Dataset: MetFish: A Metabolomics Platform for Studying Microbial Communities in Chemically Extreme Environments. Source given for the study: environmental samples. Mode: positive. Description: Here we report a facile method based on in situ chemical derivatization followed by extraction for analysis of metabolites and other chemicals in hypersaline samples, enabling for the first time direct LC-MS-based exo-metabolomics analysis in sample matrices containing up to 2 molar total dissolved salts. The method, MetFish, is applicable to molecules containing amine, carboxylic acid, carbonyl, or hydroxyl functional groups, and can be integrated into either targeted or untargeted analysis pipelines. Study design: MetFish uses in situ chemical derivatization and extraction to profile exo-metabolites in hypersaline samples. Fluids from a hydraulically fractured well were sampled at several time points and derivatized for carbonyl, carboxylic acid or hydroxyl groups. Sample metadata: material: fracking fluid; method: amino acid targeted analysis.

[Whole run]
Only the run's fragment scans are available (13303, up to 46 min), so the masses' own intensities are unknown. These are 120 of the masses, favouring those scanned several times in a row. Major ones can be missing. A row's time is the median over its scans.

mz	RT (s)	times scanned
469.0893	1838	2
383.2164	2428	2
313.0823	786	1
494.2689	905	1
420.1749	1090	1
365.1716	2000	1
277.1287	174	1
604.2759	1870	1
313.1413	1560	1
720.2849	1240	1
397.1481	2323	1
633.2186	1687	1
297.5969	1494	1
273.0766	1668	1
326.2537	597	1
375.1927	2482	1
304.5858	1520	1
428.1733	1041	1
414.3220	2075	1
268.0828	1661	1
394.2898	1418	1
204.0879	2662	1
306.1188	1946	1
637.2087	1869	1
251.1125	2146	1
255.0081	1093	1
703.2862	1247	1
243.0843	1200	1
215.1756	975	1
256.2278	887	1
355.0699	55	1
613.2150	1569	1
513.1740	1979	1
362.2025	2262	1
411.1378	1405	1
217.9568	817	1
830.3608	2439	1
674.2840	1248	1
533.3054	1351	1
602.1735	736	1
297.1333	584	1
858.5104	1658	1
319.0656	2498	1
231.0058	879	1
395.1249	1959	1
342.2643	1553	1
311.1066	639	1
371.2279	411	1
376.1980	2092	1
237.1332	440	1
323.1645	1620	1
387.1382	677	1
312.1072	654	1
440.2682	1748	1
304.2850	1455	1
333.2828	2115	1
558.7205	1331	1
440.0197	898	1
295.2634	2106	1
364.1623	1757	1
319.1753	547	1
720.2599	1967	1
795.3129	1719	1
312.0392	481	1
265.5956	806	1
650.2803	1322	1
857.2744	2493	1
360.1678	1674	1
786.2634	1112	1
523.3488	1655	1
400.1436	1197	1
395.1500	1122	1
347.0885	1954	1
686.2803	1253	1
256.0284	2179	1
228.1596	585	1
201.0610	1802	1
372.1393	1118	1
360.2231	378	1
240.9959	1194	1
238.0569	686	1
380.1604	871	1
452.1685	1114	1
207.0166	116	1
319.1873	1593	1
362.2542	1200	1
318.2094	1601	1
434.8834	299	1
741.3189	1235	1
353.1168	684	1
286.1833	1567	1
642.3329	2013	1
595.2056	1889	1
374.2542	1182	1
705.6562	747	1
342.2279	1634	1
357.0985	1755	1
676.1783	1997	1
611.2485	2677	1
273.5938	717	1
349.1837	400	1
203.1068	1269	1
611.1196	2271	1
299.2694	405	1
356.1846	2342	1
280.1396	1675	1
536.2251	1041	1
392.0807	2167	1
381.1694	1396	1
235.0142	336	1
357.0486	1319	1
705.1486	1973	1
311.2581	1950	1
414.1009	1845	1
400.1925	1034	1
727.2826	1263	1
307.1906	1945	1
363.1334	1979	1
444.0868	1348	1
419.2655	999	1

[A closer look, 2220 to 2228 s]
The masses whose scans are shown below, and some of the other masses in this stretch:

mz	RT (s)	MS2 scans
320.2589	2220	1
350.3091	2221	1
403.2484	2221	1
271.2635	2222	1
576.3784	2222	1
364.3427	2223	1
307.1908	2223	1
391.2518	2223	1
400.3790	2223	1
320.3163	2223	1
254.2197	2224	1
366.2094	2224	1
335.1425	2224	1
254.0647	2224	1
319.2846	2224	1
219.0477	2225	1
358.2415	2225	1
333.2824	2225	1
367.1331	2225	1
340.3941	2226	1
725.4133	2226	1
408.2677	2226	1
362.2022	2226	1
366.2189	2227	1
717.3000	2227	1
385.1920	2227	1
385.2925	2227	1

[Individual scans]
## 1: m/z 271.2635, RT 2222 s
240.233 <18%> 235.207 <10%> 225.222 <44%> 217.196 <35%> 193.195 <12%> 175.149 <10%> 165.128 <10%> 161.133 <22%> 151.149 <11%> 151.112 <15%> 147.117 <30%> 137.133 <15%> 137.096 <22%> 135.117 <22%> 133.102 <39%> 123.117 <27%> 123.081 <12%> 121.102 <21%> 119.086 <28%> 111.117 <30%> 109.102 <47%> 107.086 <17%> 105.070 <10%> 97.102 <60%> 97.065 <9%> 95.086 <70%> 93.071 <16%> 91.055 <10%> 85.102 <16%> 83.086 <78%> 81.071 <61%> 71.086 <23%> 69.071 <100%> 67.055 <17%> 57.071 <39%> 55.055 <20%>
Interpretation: Ion C17H35O2+, likely [M+H]+ of C17H34O2; structure open. Estimated probability 0.92. Likely class: Fatty Acyls.
Assigned peaks: 55.055 C4H7+; 57.071 C4H9+; 67.055 C5H7+; 69.071 C5H9+; 71.086 C5H11+; 81.071 C6H9+; 83.086 C6H11+; 85.102 C6H13+; 93.071 C7H9+; 95.086 C7H11+; 97.065 C6H9O+; 97.102 C7H13+; 107.086 C8H11+; 109.102 C8H13+; 111.117 C8H15+; 121.102 C9H13+; 123.117 C9H15+; 135.117 C10H15+; 137.133 C10H17+; 225.222 C15H29O+

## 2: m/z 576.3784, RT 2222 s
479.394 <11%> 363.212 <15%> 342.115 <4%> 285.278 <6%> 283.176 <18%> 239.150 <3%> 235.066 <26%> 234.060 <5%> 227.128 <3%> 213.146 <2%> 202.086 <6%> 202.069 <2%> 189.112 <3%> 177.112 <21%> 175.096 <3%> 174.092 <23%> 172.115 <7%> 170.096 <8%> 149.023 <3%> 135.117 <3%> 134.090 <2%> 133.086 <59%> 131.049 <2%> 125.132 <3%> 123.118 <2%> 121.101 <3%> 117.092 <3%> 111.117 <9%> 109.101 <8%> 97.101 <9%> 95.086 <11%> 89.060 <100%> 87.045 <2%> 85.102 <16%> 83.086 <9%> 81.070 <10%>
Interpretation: Fragments with one fitting formula: 111.117 C8H15+, 109.101 C8H13+, 97.101 C7H13+, 95.086 C7H11+, 89.060 C4H9O2+, 85.102 C6H13+, 83.086 C6H11+, 81.070 C6H9+.

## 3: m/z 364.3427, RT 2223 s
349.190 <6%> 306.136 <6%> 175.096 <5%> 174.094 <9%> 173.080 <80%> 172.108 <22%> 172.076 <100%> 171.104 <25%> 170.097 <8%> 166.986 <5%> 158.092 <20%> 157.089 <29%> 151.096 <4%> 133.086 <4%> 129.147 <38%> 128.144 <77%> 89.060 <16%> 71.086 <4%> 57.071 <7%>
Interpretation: Tentative composition C20H46NO4+. This spectrum alone may not be enough to confirm it.

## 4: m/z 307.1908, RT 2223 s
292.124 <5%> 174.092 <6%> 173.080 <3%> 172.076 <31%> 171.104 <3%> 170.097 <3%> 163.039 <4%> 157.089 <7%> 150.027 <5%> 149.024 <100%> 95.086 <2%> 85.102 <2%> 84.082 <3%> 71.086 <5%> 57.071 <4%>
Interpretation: Ion C18H27O4+, likely [M+H]+ of C18H26O4; structure open. Estimated probability 0.99.
Assigned peaks: 57.071 C4H9+; 71.086 C5H11+; 149.024 C8H5O3+; 163.039 C9H7O3+

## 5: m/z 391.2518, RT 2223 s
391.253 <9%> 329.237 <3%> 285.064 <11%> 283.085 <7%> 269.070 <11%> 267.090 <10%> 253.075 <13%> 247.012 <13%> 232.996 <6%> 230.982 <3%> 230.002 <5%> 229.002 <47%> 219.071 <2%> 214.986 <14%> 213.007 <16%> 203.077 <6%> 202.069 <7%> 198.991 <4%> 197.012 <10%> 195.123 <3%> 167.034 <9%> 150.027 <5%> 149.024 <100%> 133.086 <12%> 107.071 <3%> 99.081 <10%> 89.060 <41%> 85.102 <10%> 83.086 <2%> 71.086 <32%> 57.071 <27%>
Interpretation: Fragments with one fitting formula: 99.081 C6H11O+, 89.060 C4H9O2+, 85.102 C6H13+, 71.086 C5H11+, 57.071 C4H9+.

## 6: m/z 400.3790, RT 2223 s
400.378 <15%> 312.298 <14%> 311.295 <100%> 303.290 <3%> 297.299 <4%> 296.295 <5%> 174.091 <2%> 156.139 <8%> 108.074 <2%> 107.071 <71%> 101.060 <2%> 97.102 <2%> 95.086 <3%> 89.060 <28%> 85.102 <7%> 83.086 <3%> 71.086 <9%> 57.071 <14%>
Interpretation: Ion formula C24H50NO3+; adduct and structure open. Estimated probability 0.96.
Ranked candidates for C24H50NO3 [M]+: 2-hydroxyethyl-dimethyl-(2-octadecanoyloxyethyl)azanium, CCCCCCCCCCCCCCCCCC(=O)OCC[N+](C)(C)CCO (0.37); not listed (0.63)
Assigned peaks: 57.071 C4H9+; 71.086 C5H11+; 85.102 C6H13+; 107.071 C4H11O3+; 156.139 C9H18NO+; 311.295 C20H39O2+; 400.378 C24H50NO3+ (precursor)

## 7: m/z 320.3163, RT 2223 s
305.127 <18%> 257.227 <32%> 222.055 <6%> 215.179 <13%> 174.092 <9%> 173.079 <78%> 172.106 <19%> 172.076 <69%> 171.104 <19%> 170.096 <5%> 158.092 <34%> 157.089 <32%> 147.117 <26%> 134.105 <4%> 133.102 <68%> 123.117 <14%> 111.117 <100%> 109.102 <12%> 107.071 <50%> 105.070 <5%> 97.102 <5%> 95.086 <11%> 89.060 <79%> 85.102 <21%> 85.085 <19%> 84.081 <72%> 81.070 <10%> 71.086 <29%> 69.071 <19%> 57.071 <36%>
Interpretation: Fragments with one fitting formula: 111.117 C8H15+, 109.102 C8H13+, 107.071 C4H11O3+, 97.102 C7H13+, 95.086 C7H11+, 89.060 C4H9O2+, 85.102 C6H13+, 84.081 C5H10N+, 81.070 C6H9+, 71.086 C5H11+, 69.071 C5H9+, 57.071 C4H9+.

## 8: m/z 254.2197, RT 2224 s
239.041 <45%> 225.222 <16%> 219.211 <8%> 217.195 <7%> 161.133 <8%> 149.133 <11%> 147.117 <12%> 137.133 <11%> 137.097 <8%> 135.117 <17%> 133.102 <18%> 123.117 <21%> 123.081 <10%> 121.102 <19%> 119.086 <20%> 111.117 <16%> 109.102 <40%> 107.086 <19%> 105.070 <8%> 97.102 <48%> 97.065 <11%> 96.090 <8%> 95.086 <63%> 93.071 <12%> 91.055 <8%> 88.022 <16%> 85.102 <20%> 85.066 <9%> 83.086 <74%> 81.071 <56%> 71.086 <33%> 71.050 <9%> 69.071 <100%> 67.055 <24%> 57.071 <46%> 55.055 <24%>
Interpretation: Fragments with one fitting formula: 85.102 C6H13+, 71.086 C5H11+, 57.071 C4H9+.

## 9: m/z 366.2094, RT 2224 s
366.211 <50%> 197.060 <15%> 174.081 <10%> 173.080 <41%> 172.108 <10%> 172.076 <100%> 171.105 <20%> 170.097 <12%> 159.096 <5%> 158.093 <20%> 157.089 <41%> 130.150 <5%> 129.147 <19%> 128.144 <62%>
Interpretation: Fragments with one fitting formula: 128.144 C8H18N+.

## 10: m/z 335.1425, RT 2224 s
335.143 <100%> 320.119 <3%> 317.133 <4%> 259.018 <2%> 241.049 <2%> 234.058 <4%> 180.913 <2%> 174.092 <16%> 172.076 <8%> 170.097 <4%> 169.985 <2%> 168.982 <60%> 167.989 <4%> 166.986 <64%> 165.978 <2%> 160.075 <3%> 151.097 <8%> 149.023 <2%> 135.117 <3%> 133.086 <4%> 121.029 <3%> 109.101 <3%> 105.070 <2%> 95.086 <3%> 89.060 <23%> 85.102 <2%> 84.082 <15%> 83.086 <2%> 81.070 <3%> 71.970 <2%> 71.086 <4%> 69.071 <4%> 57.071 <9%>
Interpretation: Likely calcium adduct ion: CaC11H27N4O3S+. Estimated probability 0.53.

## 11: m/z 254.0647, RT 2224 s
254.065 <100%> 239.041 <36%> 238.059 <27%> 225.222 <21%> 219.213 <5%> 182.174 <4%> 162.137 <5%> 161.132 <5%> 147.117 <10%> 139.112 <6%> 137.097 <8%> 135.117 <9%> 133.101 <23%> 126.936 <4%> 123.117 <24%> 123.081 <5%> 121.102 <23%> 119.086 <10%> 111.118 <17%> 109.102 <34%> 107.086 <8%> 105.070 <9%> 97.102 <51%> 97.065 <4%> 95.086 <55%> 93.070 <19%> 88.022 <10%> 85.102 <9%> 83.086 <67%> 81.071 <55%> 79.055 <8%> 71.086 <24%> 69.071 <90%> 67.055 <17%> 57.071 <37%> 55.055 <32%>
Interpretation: Candidate ion formulas, none certain: C15H12NOS+, score 0.11. Fragments with one fitting formula: 123.081 C8H11O+, 95.086 C7H11+, 93.070 C7H9+, 81.071 C6H9+, 71.086 C5H11+, 69.071 C5H9+, 67.055 C5H7+, 57.071 C4H9+, 55.055 C4H7+.

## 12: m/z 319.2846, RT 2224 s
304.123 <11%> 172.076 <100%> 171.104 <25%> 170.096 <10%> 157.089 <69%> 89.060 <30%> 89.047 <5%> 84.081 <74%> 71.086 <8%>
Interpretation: Fragments with one fitting formula: 89.060 C4H9O2+, 84.081 C5H10N+, 71.086 C5H11+.

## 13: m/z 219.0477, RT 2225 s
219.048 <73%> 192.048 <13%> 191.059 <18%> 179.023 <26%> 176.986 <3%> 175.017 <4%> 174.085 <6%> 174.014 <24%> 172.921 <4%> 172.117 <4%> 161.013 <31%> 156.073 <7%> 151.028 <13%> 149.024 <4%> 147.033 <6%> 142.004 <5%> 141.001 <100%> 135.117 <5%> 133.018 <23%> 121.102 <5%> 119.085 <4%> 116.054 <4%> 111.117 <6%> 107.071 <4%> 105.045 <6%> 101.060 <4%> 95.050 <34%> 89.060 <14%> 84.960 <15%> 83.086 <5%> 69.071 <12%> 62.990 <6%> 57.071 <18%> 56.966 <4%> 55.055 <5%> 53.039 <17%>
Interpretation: [M+H]+ of C12H10O2S; a weak lead is Diphenylsulfone, O=S(=O)(c1ccccc1)c1ccccc1 or something close to it.

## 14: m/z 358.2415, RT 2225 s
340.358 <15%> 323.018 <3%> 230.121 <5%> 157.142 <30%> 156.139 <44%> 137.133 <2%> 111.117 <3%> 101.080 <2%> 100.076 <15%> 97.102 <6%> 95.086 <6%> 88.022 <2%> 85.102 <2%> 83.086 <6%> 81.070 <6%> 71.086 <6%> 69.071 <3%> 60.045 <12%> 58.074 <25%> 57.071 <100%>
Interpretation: Fragments with one fitting formula: 100.076 C5H10NO+, 97.102 C7H13+, 95.086 C7H11+, 83.086 C6H11+, 81.070 C6H9+, 71.086 C5H11+, 60.045 C2H6NO+, 57.071 C4H9+.

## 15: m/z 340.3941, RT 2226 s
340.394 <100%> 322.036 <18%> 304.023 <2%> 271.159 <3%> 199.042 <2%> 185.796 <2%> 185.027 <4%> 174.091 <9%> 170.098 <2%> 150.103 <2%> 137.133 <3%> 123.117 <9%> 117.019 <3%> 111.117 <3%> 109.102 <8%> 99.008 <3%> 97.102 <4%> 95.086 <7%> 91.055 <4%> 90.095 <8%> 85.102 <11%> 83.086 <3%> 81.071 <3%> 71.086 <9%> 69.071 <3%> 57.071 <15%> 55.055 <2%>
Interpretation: Tentative composition C23H50N+.

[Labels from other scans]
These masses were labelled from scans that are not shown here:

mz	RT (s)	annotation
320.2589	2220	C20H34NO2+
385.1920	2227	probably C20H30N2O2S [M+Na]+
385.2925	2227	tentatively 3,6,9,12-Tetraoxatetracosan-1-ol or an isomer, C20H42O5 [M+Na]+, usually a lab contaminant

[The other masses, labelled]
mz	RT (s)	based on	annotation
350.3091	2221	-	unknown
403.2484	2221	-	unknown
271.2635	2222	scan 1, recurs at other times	probably C17H34O2 [M+H]+ (perhaps background, or a peak's tail)
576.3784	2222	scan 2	unknown
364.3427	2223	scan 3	tentatively C20H46NO4+
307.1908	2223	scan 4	probably C18H26O4 [M+H]+
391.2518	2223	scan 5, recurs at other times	unknown (perhaps background, or a peak's tail)
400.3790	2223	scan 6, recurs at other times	C24H50NO3+ (perhaps background, or a peak's tail)
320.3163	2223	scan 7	unknown
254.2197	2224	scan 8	unknown
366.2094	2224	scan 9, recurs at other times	unknown (perhaps background, or a peak's tail)
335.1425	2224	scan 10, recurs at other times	probably a calcium adduct ion (perhaps background, or a peak's tail)
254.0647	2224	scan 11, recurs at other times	unknown (perhaps background, or a peak's tail)
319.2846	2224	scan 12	unknown
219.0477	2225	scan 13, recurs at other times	tentatively Diphenylsulfone or an isomer, C12H10O2S [M+H]+, usually a lab contaminant (perhaps background, or a peak's tail)
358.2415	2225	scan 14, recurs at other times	unknown (perhaps background, or a peak's tail)
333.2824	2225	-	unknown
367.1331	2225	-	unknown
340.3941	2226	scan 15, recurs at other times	tentatively C23H50N+ (perhaps background, or a peak's tail)
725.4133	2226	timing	probably [2M+H]+ of the molecule that gives 385.1920 (C20H30N2O2S)
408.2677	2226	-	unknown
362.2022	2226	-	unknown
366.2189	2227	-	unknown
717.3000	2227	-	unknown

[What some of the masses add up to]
- At 2227 s, 2 masses probably come from one molecule, C20H30N2O2S: 385.1920 [M+Na]+ and 725.4133 [2M+H]+.